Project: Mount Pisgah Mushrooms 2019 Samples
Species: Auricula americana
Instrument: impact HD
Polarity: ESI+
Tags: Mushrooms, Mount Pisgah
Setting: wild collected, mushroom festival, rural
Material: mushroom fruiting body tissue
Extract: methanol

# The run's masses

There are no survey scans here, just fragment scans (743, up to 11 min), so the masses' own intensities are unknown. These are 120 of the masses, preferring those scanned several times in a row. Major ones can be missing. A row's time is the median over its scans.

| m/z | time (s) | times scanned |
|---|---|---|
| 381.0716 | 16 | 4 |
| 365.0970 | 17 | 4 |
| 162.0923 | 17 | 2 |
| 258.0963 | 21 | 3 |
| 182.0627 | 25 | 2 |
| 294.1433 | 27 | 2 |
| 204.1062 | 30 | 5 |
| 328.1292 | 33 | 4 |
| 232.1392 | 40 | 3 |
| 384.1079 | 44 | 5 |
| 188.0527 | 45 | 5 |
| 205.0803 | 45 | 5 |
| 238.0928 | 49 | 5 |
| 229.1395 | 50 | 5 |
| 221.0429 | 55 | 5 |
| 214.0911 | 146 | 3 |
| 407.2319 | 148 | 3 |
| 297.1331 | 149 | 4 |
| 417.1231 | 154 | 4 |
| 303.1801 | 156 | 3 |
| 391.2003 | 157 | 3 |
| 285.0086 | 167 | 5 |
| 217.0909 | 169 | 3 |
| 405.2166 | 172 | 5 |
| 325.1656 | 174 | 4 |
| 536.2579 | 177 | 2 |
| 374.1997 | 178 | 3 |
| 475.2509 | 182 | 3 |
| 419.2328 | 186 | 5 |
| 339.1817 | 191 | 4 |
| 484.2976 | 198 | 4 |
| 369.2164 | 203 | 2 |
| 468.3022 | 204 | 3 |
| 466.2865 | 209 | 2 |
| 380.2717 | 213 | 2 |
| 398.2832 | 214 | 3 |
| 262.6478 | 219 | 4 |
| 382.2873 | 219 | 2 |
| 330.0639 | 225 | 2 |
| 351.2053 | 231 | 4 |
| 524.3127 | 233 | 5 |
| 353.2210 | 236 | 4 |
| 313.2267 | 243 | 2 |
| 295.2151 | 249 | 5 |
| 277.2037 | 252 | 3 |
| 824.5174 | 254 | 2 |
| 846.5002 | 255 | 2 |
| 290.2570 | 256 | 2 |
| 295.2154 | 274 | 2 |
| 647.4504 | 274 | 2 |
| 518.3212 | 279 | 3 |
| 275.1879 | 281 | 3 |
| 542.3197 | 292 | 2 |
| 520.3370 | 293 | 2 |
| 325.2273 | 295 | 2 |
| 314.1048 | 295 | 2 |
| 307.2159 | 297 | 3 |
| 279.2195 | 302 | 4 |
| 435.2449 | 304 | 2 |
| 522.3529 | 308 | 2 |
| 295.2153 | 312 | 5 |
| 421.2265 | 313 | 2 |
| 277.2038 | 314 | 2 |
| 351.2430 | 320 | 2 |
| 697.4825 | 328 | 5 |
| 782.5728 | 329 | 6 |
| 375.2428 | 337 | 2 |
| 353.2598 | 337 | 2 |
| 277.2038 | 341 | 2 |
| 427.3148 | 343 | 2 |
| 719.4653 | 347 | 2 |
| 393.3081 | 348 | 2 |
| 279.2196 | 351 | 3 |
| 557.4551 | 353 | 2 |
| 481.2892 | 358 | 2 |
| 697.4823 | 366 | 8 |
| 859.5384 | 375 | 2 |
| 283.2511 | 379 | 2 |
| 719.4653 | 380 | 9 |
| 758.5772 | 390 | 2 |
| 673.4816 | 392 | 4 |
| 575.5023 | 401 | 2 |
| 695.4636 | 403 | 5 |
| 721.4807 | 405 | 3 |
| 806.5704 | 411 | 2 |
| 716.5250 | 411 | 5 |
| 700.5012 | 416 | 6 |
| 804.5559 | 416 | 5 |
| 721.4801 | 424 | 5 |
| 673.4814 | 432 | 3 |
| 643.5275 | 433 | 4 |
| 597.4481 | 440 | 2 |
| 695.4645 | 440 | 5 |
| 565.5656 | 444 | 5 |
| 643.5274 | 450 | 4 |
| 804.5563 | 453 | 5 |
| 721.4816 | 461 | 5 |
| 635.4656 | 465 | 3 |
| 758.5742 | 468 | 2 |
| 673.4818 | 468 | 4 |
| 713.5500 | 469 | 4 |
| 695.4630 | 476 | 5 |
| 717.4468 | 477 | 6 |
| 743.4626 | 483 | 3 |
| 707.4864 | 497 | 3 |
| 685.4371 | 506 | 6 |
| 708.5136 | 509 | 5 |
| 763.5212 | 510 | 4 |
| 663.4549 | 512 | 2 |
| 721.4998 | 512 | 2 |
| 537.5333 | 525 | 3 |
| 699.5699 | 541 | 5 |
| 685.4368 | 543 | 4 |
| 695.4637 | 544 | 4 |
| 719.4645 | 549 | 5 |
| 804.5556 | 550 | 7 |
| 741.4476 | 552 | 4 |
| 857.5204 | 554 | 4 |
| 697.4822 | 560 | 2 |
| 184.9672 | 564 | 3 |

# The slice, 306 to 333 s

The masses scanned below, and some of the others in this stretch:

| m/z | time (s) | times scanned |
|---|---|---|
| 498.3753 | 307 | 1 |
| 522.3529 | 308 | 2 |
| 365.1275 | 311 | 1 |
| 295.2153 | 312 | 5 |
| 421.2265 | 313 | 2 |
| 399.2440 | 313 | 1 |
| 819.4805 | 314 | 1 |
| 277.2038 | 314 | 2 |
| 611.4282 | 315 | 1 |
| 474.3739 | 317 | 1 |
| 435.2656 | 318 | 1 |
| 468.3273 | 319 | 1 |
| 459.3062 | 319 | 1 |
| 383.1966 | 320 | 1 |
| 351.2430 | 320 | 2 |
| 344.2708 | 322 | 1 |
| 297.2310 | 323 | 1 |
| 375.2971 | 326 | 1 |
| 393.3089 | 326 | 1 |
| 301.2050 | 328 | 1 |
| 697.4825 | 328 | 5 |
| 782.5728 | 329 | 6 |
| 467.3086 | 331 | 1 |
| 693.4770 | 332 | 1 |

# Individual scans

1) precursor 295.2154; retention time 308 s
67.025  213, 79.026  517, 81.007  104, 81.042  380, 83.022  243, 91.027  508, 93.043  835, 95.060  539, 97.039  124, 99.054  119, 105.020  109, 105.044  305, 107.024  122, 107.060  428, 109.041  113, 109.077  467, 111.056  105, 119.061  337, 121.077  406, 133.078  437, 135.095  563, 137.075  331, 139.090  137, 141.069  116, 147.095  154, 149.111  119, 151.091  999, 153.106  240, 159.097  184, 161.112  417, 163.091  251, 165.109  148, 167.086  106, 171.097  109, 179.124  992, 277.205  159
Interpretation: Mass differences fit H2O to 277.205. Fragments with one fitting formula: 141.069 C11H9+, 109.077 C6H9N2+, 107.060 C6H7N2+, 105.044 C6H5N2+, 95.060 C5H7N2+. No confident formula. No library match.

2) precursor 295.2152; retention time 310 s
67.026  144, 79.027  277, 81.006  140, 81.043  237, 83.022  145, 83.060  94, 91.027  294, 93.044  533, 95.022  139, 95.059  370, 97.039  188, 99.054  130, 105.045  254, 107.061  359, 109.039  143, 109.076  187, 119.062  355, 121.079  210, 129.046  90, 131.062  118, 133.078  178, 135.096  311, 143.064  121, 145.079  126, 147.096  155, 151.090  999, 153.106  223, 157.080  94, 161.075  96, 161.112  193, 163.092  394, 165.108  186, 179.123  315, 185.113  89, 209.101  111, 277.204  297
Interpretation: Mass differences fit H2O to 277.204. Fragments with one fitting formula: 109.076 C6H9N2+, 107.061 C6H7N2+, 105.045 C6H5N2+, 83.060 C4H7N2+. No confident formula. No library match.

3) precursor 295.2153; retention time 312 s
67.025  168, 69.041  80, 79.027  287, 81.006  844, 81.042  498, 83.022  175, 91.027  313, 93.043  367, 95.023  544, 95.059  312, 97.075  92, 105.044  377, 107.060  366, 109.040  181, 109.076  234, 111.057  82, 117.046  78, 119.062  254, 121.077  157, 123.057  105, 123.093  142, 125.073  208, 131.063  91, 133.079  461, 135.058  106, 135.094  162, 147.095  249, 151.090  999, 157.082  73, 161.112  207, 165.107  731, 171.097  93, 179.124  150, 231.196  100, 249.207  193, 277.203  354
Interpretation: Mass differences fit H2O to 277.203. Fragments with one fitting formula: 109.076 C6H9N2+, 109.040 C5H5N2O+, 107.060 C6H7N2+, 105.044 C6H5N2+, 97.075 C5H9N2+. No confident formula. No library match.

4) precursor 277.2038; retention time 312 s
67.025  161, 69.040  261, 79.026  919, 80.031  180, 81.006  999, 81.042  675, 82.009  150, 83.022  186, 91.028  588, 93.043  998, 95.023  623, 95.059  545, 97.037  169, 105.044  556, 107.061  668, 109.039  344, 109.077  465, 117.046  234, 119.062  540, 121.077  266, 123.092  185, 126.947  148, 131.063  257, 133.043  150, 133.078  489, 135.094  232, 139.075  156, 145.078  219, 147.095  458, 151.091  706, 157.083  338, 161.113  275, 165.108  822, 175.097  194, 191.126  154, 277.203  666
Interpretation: Fragments with one fitting formula: 123.092 C7H11N2+, 109.077 C6H9N2+, 107.061 C6H7N2+, 105.044 C6H5N2+. No confident formula. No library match.

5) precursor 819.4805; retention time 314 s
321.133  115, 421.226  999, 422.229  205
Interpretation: Composition C36H78NaO14P2+; not identified further. (p = 0.99).
Assigned peaks: 321.133 C17H21O6+

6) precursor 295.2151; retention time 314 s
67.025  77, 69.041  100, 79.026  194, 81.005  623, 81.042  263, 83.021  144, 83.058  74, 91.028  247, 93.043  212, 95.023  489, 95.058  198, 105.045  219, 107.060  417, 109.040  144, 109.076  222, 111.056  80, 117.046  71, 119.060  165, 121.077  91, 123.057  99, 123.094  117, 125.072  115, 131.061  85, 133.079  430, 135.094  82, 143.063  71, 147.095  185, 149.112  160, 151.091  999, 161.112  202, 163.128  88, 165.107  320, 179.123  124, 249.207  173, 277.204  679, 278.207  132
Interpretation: Mass differences fit H2O to 277.204. Fragments with one fitting formula: 119.060 C7H7N2+, 111.056 C5H7N2O+, 109.076 C6H9N2+, 107.060 C6H7N2+, 105.045 C6H5N2+. No confident formula. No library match.

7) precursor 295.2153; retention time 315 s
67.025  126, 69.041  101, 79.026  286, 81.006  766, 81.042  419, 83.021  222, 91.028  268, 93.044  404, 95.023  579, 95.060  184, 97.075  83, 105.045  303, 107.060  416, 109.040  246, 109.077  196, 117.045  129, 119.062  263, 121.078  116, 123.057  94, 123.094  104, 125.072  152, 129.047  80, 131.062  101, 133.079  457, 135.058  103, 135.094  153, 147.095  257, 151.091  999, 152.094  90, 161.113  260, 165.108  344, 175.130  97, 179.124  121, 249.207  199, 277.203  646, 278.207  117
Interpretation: Mass differences fit H2O to 277.203. Fragments with one fitting formula: 109.077 C6H9N2+, 107.060 C6H7N2+, 105.045 C6H5N2+, 97.075 C5H9N2+, 95.060 C5H7N2+. No confident formula. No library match.

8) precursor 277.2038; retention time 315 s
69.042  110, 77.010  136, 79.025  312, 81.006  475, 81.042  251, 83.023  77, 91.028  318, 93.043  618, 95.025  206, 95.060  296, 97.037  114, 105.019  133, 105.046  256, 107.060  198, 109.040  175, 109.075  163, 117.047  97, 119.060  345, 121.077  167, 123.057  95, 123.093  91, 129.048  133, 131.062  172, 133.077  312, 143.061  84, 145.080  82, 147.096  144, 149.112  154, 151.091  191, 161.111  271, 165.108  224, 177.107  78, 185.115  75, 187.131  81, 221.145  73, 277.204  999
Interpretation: Fragments with one fitting formula: 119.060 C7H7N2+, 109.040 C5H5N2O+, 107.060 C6H7N2+. No confident formula. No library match.

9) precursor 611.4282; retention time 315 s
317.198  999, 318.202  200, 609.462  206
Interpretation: Ranked ion formulas (unconfirmed): C33H59N2O8+ 0.15. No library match.

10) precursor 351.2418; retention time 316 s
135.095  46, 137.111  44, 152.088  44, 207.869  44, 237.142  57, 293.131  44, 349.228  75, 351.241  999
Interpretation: Tentative composition C23H31N2O+. A better scan would help confirm this.

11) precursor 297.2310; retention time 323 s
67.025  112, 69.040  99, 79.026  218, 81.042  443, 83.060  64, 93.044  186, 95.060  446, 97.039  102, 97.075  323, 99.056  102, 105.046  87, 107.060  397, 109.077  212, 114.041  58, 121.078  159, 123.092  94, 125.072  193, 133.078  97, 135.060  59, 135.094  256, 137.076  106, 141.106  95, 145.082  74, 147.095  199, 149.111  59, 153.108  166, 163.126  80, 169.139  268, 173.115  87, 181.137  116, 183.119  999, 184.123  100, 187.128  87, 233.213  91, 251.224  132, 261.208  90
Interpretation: Mass differences fit CH2O2 to 251.224. Fragments with one fitting formula: 123.092 C7H11N2+, 109.077 C6H9N2+, 107.060 C6H7N2+, 99.056 C4H7N2O+, 97.039 C4H5N2O+, 95.060 C5H7N2+, 93.044 C5H5N2+, 83.060 C4H7N2+. No confident formula. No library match.

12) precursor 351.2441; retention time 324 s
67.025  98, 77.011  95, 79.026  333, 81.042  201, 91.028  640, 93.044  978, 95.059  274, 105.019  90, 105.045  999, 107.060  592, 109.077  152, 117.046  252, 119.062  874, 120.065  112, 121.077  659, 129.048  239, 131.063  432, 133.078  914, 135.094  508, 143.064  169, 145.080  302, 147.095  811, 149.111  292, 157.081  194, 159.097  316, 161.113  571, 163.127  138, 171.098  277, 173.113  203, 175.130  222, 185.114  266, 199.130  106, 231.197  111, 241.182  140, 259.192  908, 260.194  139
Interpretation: Tentative composition C23H31N2O+. A better scan would help confirm this. Some main peaks are unassigned, so the spectrum may be mixed.

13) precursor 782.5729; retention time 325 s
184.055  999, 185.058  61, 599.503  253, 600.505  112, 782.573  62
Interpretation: Tentative composition C44H81NO8P+. This ion alone may not settle the call. Some main peaks are unassigned, so the spectrum may be mixed.

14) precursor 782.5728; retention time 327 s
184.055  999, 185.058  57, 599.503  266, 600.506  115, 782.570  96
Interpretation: Tentative composition C44H81NO8P+. This ion alone may not settle the call. Some main peaks are unassigned, so the spectrum may be mixed.

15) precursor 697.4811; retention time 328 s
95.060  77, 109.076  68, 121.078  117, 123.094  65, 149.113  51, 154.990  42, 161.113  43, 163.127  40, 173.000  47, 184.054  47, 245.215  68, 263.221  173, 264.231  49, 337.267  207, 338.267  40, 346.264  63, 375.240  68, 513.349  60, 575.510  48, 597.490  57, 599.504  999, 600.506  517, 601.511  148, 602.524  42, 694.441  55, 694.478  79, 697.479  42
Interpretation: C39H70O8P+; most likely C39H69O8P as [M+H]+. No structure assigned. (p = 0.92).
Assigned peaks: 173.000 C6H6O4P+; 263.221 C14H31O4+; 597.490 C39H65O4+; 599.504 C39H67O4+ loss of H3PO4; 697.479 C39H70O8P+ precursor

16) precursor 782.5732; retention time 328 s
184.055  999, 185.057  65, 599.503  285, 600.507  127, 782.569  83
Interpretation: Tentative composition C44H81NO8P+. This ion alone may not settle the call. Some main peaks are unassigned, so the spectrum may be mixed.

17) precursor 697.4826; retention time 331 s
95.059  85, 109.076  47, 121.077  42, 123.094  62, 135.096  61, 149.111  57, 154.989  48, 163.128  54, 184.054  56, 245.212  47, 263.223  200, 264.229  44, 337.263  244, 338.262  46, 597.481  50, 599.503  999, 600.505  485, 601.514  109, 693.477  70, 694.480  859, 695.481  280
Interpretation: Probably PA 36:4, C39H69O8P, as [M+H]+. Some main peaks are unassigned, so the spectrum may be mixed.

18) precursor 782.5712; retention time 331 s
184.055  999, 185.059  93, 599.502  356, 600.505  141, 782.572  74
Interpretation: Tentative composition C44H81NO8P+. This ion alone may not settle the call. Some main peaks are unassigned, so the spectrum may be mixed.

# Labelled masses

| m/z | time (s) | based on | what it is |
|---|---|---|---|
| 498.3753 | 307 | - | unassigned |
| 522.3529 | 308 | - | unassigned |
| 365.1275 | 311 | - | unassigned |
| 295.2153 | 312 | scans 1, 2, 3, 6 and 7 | unassigned |
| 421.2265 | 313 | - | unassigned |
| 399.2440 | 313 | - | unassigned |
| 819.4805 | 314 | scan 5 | C36H78NaO14P2+ |
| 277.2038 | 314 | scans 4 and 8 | unassigned |
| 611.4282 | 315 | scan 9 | unassigned |
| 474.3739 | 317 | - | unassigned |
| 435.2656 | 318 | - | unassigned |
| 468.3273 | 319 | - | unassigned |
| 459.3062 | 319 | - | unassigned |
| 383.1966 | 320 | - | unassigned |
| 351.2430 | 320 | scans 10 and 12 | tentatively C23H31N2O+ |
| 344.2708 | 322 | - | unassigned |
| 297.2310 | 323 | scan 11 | unassigned |
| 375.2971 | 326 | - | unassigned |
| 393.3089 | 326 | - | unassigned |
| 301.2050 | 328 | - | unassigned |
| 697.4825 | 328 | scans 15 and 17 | likely PA 36:4, C39H69O8P [M+H]+ (the spectrum may be mixed) |
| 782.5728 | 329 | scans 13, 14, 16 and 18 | tentatively C44H81NO8P+ (the spectrum may be mixed) |
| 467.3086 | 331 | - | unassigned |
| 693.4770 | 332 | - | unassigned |